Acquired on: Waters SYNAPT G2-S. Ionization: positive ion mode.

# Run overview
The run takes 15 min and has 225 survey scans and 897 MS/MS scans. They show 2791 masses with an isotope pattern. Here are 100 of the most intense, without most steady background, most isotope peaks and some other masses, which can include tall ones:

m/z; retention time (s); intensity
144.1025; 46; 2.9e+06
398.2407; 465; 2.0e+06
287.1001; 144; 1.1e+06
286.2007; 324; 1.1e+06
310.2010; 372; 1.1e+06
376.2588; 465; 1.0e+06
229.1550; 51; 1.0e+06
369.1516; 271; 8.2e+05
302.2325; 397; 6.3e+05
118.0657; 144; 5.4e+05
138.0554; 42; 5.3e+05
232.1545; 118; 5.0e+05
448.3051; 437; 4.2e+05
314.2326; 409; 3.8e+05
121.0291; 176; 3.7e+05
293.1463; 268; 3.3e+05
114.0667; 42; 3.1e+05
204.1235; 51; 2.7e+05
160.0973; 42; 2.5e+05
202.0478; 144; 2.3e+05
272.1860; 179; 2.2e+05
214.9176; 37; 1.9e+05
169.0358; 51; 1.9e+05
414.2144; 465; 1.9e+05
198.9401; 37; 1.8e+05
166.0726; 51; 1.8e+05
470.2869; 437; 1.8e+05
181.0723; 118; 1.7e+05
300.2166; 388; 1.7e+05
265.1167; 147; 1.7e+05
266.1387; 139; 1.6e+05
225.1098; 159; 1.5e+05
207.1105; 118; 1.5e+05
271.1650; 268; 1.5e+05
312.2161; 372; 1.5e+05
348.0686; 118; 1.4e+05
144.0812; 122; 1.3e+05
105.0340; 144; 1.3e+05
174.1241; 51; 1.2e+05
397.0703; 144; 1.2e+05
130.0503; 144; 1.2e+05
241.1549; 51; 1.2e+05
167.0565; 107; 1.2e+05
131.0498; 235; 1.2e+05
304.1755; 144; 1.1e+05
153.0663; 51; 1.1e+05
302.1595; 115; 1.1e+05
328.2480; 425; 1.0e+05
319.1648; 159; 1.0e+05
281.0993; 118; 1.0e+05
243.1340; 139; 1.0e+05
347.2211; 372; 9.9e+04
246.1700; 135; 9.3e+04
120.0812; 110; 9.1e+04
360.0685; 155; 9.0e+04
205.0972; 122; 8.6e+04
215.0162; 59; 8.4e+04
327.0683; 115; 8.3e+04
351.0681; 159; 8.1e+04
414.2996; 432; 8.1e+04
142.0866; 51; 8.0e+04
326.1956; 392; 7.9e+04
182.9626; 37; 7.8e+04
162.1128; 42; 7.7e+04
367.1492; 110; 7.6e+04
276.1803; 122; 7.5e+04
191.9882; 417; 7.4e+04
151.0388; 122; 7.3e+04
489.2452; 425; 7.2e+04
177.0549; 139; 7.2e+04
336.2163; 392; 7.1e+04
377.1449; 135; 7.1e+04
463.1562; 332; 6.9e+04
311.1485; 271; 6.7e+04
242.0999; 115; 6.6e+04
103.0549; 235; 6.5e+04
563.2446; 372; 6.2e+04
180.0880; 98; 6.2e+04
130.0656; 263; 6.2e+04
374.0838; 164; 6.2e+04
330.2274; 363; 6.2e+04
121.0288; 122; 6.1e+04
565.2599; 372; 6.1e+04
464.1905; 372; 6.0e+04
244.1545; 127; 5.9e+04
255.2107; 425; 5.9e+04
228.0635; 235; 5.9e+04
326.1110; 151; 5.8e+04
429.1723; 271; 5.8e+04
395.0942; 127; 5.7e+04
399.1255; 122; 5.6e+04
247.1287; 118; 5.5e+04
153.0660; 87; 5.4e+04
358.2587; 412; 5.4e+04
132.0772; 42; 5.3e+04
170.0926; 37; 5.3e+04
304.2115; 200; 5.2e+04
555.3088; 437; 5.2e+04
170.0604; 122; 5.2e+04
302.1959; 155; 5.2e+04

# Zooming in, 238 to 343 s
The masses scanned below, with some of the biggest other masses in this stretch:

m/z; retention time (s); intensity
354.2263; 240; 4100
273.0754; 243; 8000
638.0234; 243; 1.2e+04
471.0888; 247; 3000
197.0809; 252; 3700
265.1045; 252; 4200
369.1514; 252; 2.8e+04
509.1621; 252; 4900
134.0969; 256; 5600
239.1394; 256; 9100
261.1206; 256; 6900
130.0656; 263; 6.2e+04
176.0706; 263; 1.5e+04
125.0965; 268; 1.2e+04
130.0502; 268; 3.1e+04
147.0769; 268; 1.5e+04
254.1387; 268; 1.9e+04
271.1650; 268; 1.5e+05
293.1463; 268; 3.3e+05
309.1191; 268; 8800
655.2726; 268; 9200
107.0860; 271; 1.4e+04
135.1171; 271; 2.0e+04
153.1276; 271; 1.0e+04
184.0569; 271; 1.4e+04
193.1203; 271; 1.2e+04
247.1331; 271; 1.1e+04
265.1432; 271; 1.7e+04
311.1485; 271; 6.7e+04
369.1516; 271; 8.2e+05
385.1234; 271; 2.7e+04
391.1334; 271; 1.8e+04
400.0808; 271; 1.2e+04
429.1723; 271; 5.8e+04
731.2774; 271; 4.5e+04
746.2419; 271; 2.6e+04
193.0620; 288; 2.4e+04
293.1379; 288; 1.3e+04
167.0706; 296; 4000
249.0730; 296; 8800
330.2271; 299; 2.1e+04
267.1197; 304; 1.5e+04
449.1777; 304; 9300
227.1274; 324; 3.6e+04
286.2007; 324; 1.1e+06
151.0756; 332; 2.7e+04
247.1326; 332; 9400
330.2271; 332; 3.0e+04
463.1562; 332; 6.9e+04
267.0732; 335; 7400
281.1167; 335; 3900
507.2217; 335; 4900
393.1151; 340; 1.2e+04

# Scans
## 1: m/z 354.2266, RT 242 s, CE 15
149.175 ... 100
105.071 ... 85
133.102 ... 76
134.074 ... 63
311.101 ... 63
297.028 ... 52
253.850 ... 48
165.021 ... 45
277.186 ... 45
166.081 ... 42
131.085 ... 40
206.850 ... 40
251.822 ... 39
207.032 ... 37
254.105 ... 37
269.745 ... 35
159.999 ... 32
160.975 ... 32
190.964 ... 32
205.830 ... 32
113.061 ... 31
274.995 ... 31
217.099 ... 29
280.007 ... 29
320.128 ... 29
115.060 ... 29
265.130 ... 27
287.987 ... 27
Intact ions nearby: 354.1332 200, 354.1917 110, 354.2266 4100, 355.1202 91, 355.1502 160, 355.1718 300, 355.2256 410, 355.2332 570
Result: Best ion formula, uncertain: C19H32NO5+. A better scan would help confirm this. Some main peaks are unassigned, so the spectrum may be mixed.

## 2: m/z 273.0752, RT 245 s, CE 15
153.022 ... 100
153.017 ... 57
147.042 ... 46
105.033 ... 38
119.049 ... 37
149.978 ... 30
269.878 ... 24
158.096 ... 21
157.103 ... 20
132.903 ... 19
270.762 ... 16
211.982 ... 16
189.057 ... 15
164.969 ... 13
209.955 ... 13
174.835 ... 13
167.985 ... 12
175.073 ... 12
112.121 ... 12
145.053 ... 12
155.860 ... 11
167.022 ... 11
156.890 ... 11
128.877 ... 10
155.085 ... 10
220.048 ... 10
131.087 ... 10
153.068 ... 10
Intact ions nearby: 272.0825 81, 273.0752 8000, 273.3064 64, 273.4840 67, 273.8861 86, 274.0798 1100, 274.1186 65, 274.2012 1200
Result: Best ion formula, uncertain: C15H13O5+. Some main peaks are unassigned, so the spectrum may be mixed.

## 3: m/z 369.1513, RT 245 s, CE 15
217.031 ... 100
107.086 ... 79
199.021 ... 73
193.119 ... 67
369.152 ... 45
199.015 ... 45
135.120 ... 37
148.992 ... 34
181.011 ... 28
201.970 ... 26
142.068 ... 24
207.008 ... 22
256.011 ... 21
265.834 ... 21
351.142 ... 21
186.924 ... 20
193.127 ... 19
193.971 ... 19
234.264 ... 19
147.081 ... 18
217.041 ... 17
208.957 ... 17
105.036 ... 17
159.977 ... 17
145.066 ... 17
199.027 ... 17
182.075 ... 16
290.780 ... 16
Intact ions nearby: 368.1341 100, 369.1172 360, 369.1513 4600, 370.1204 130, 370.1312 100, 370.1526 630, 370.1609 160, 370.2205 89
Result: Best ion formula, uncertain: C16H26NaO8+.

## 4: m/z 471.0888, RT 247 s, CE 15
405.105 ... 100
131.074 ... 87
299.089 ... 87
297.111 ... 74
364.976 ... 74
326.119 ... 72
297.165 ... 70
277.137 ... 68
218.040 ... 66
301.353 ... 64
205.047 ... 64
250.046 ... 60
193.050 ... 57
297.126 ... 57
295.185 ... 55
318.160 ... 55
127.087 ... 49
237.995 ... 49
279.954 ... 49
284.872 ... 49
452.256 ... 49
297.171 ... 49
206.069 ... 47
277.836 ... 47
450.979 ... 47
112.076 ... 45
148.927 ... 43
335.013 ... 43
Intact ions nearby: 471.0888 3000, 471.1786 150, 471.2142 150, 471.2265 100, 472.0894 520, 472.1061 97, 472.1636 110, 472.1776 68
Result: Best ion formula, uncertain: C21H20NaO11+. Another ion of the same compound would help confirm this. Some main peaks are unassigned, so the spectrum may be mixed.

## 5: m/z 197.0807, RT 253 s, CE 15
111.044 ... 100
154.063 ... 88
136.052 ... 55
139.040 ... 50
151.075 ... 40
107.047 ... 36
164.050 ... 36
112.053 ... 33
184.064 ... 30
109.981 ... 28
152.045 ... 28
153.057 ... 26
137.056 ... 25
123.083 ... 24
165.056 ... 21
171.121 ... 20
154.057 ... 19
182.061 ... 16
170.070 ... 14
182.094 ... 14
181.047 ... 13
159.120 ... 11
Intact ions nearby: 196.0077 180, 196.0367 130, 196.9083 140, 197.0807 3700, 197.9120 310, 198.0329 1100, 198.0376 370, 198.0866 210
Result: The ion is C10H13O4+. Confidence 0.98.
Annotated peaks:
165.056 C9H9O3+ loss of CH4O
151.075 C9H11O2+ loss of CH2O2
139.040 C7H7O3+ loss of C3H6O
111.044 C6H7O2+ loss of C4H6O2
Chance of each structure for C10H12O4 [M+H]+:
p-Benzoquinone, 2,5-dimethoxy-3,6-dimethyl-, COC1=C(C)C(=O)C(OC)=C(C)C1=O, p=0.08
2,6-dimethoxy-3,5-dimethylcyclohexa-2,5-diene-1,4-dione, COC1=C(C)C(=O)C(C)=C(OC)C1=O, p=0.06
4,5-dimethoxy-3,6-dimethylcyclohexa-3,5-diene-1,2-dione, COC1=C(C)C(=O)C(=O)C(C)=C1OC, p=0.05
Aurantiogliocladin, COC1=C(OC)C(=O)C(C)=C(C)C1=O, p=0.04
none of these, p=0.77

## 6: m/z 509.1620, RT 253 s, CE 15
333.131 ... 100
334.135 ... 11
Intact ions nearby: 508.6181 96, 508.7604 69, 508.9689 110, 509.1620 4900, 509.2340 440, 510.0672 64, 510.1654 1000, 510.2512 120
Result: Best ion formula, uncertain: C22H30NaO12+. Confidence 0.59.
Annotated peaks:
333.131 C16H22NaO6+

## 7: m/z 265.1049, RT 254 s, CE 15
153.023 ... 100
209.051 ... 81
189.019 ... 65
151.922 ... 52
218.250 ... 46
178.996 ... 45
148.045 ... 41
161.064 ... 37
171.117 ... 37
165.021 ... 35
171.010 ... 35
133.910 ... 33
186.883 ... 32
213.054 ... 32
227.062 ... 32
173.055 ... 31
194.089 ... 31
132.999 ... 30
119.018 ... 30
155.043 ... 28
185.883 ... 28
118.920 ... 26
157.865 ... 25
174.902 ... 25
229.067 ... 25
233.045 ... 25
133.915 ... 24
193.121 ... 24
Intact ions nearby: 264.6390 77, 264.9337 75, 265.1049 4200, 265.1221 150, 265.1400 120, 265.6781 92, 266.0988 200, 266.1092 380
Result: No confident formula. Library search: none.

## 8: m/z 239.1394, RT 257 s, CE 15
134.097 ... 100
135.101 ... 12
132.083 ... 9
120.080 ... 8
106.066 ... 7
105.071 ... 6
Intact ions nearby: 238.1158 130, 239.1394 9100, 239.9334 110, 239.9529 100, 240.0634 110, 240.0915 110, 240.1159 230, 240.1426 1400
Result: Ion C12H19N2O3+, likely [M+H]+ of C12H18N2O3; structure open. Confidence 0.90.
Annotated peaks:
134.097 C9H12N+
120.080 C8H10N+
106.066 C7H8N+
105.071 C8H9+
Chance of each structure for C12H18N2O3 [M+H]+:
CC(=O)NC(CCCCn1cccc1)C(=O)O (in silico), p=0.21
none of these, p=0.79

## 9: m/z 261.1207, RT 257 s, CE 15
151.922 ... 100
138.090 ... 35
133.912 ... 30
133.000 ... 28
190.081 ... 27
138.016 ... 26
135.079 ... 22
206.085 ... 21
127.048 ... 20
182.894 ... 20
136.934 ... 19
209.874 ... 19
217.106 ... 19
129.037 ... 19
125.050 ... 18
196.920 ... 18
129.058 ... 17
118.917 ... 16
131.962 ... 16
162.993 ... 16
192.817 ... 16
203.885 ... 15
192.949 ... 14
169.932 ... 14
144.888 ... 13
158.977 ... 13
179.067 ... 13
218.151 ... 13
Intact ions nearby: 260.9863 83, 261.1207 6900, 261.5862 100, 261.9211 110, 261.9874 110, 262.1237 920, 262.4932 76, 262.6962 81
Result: Appears at about the same time as scan 8, and the two masses fit one molecule, C12H18N2O3, as [M+H]+ there and [M+Na]+ here. That would make the ion C12H18N2NaO3+.

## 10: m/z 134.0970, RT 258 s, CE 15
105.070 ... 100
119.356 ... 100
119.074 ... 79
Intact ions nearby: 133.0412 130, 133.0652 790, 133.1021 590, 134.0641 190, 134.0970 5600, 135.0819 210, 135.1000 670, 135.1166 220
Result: Comes out with scan 8, which has this ion among its fragments, so it may be a piece broken off in the ion source. Going by this scan only: The ion is C9H12N+. A better scan would help confirm this. Confidence 0.97.
Annotated peaks:
105.070 C8H9+ loss of CH3N
Chance of each structure for C9H11N [M+H]+:
Tetrahydroisoquinoline, c1ccc2c(c1)CCNC2, p=0.27
6-methyl-7,7a-dihydro-1H-indole, CC1=CC=C2C=CNC2C1, p=0.05
N-Allylaniline, C=CCNc1ccccc1, p=0.03
none of these, p=0.65

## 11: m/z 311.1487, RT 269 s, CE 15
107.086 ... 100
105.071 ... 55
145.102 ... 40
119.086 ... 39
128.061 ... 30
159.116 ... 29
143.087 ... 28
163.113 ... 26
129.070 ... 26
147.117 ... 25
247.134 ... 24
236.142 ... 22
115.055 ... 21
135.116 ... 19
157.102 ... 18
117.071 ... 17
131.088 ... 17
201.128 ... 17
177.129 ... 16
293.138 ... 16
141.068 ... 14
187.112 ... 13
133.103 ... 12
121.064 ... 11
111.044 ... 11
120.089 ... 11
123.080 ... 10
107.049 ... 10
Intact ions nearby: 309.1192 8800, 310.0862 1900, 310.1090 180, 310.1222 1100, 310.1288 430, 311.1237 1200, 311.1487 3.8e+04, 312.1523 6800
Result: Ion C16H23O6+, likely [M+H]+ of C16H22O6; structure open. Confidence 0.88.
Annotated peaks:
293.138 C16H21O5+ loss of H2O
247.134 C15H19O3+ loss of CH2O2 + H2O
201.128 C14H17O+
187.112 C13H15O+
163.113 C11H15O+
159.116 C12H15+
157.102 C12H13+
147.117 C11H15+
145.102 C11H13+
143.087 C11H11+
133.103 C10H13+
129.070 C10H9+
123.080 C8H11O+
121.064 C8H9O+
119.086 C9H11+
117.071 C9H9+
115.055 C9H7+
111.044 C6H7O2+
107.086 C8H11+
107.049 C7H7O+
105.071 C8H9+

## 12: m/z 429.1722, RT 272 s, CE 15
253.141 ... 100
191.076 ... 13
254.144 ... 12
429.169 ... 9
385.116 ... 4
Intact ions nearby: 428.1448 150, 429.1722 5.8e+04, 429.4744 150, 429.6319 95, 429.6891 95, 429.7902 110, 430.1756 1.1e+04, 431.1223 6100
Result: The ion is C18H30NaO10+. Confidence 0.98.
Annotated peaks:
429.169 C18H30NaO10+ (precursor)
253.141 C12H22NaO4+

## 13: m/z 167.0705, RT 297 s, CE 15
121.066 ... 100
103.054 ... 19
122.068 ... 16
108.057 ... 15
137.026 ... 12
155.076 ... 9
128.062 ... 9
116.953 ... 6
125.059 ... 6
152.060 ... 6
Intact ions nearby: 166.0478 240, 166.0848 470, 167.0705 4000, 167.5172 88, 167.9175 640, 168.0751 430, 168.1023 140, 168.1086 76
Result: Ion C9H11O3+, likely [M+H]+ of C9H10O3; structure open. Confidence 0.95.
Annotated peaks:
125.059 C7H9O2+ loss of C2H2O
121.066 C8H9O+ loss of CH2O2
103.054 C8H7+ loss of CH2O2 + H2O
Chance of each structure for C9H10O3 [M+H]+:
3-Methoxyphenylacetic acid, COc1cccc(CC(=O)O)c1, p=0.21
none of these, p=0.79

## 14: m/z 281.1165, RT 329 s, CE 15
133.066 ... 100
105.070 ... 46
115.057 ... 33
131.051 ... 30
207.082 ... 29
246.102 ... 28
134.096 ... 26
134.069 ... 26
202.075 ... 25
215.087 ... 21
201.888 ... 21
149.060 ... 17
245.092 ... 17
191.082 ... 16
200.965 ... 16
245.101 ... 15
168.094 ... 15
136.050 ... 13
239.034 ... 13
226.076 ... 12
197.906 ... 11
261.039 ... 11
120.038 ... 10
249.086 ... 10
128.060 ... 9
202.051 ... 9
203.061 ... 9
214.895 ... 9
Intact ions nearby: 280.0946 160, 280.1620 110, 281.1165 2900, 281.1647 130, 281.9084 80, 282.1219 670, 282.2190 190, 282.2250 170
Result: Best ion formula, uncertain: C18H17O3+. Some main peaks are unassigned, so the spectrum may be mixed.

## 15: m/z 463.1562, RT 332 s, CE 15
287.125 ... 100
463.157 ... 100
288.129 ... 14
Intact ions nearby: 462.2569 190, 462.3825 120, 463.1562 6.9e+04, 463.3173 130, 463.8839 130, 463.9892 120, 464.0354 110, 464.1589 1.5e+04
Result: Best ion formula, uncertain: C21H28NaO10+. A better scan would help confirm this. Confidence 0.79.
Annotated peaks:
463.157 C21H28NaO10+ (precursor)
287.125 C15H20NaO4+

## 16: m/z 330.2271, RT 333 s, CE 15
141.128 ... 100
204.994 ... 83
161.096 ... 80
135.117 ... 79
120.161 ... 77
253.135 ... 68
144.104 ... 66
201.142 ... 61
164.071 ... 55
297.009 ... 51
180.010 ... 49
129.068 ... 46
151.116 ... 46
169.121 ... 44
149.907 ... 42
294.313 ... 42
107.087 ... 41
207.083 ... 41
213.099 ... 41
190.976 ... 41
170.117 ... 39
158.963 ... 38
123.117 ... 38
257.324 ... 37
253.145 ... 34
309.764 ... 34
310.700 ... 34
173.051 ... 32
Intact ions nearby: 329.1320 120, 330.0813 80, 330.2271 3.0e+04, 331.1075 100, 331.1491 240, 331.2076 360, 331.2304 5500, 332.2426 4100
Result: Best ion formula, uncertain: C17H32NO5+. Some main peaks are unassigned, so the spectrum may be mixed.

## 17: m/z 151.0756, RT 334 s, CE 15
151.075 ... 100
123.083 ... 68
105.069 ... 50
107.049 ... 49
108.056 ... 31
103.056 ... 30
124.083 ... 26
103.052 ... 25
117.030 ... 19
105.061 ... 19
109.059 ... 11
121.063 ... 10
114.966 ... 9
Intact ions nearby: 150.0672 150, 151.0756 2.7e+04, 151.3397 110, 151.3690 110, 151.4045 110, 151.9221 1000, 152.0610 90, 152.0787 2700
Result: The ion is C9H11O2+. A better scan would help confirm this.

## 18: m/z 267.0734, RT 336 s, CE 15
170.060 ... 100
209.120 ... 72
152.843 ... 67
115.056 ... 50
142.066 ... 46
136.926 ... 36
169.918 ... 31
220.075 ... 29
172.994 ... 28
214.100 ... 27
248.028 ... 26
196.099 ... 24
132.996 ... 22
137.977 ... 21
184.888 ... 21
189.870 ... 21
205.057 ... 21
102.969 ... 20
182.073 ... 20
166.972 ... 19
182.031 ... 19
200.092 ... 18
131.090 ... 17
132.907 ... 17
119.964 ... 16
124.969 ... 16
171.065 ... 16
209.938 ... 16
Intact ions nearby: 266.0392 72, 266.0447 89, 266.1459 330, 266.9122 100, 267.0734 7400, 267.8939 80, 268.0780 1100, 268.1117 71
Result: Best ion formula, uncertain: C13H12N2NaO3+. A better scan would help confirm this. Some main peaks are unassigned, so the spectrum may be mixed.

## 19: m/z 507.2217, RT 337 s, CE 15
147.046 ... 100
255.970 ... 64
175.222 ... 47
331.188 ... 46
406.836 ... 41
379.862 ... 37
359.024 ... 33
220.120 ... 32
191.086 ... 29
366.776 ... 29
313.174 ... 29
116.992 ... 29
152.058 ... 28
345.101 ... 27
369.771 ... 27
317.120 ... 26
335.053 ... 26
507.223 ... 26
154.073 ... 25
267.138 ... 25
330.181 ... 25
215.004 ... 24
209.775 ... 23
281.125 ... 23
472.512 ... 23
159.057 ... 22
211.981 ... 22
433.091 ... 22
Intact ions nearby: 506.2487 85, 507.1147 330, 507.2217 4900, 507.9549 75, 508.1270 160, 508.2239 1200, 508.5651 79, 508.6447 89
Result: Best ion formula, uncertain: C26H35O10+. Another ion of the same compound would help confirm this. Some main peaks are unassigned, so the spectrum may be mixed.

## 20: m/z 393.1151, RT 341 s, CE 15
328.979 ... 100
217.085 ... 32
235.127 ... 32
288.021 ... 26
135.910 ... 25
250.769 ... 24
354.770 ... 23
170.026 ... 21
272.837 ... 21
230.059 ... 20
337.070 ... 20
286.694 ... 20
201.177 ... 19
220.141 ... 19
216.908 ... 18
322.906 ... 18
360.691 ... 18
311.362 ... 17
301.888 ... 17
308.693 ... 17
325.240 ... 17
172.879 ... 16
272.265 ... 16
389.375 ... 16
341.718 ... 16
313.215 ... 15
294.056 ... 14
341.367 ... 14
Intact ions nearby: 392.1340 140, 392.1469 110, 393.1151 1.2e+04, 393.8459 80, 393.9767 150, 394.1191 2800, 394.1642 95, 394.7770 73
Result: Mass differences fit C6H8O6 to 217.085. No confident formula. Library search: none.

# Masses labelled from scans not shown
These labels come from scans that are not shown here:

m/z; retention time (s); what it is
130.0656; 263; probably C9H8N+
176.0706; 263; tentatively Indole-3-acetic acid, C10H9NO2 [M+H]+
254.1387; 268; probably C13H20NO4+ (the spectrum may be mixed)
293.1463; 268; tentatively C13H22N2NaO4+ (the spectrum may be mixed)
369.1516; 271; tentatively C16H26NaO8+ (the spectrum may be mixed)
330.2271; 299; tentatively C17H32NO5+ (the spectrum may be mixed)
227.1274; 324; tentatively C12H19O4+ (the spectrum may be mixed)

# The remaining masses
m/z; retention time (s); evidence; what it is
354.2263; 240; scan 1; tentatively C19H32NO5+ (the spectrum may be mixed)
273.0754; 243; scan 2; tentatively C15H13O5+ (the spectrum may be mixed)
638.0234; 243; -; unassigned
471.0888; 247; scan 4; tentatively C21H20NaO11+ (the spectrum may be mixed)
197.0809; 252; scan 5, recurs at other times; C10H13O4+ (perhaps background, or a peak's tail)
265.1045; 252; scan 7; unassigned
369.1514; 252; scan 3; tentatively C16H26NaO8+
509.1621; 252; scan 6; tentatively C22H30NaO12+
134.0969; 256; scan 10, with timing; C9H12N+, probably an in-source fragment of the molecule that gives 239.1394 (C12H18N2O3)
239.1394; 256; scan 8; probably C12H18N2O3 [M+H]+
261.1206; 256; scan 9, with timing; probably [M+Na]+ of the molecule that gives 239.1394 (C12H18N2O3)
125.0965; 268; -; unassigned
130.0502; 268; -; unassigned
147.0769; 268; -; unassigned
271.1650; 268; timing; probably [M+H]+ of the molecule that gives 293.1463 (tentatively C13H22N2O4)
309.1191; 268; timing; probably [M+K]+ of the molecule that gives 293.1463 (tentatively C13H22N2O4)
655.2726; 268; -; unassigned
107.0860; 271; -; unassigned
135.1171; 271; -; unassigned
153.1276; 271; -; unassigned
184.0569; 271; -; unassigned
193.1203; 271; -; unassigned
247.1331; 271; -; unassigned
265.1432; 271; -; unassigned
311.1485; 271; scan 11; probably C16H22O6 [M+H]+
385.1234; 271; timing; probably [M+K]+ of the molecule that gives 369.1516 (tentatively C16H26O8)
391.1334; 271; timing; probably [M+2Na-H]+ of the molecule that gives 369.1516 (tentatively C16H26O8)
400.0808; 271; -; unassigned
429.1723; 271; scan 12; C18H30NaO10+
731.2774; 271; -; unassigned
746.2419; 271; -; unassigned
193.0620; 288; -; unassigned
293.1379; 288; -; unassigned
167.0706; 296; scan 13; probably C9H10O3 [M+H]+
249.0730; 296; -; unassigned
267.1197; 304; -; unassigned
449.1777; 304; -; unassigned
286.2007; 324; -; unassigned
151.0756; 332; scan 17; probably C9H11O2+
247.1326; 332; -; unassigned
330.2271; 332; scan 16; tentatively C17H32NO5+ (the spectrum may be mixed)
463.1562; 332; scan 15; tentatively C21H28NaO10+
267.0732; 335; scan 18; tentatively C13H12N2NaO3+ (the spectrum may be mixed)
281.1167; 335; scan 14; tentatively C18H17O3+ (the spectrum may be mixed)
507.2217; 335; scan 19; tentatively C26H35O10+ (the spectrum may be mixed)
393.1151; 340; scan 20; unassigned

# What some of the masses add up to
- At 256 s, 3 masses probably come from one molecule, C12H18N2O3: 239.1394 [M+H]+, 261.1206 [M+Na]+ and 134.0969 fragment.
- At 268 s, 3 masses probably come from one molecule, C13H22N2O4: 293.1463 [M+Na]+, 271.1650 [M+H]+ and 309.1191 [M+K]+.
- At 271 s, 3 masses probably come from one molecule, C16H26O8: 369.1516 [M+Na]+, 385.1234 [M+K]+ and 391.1334 [M+2Na-H]+.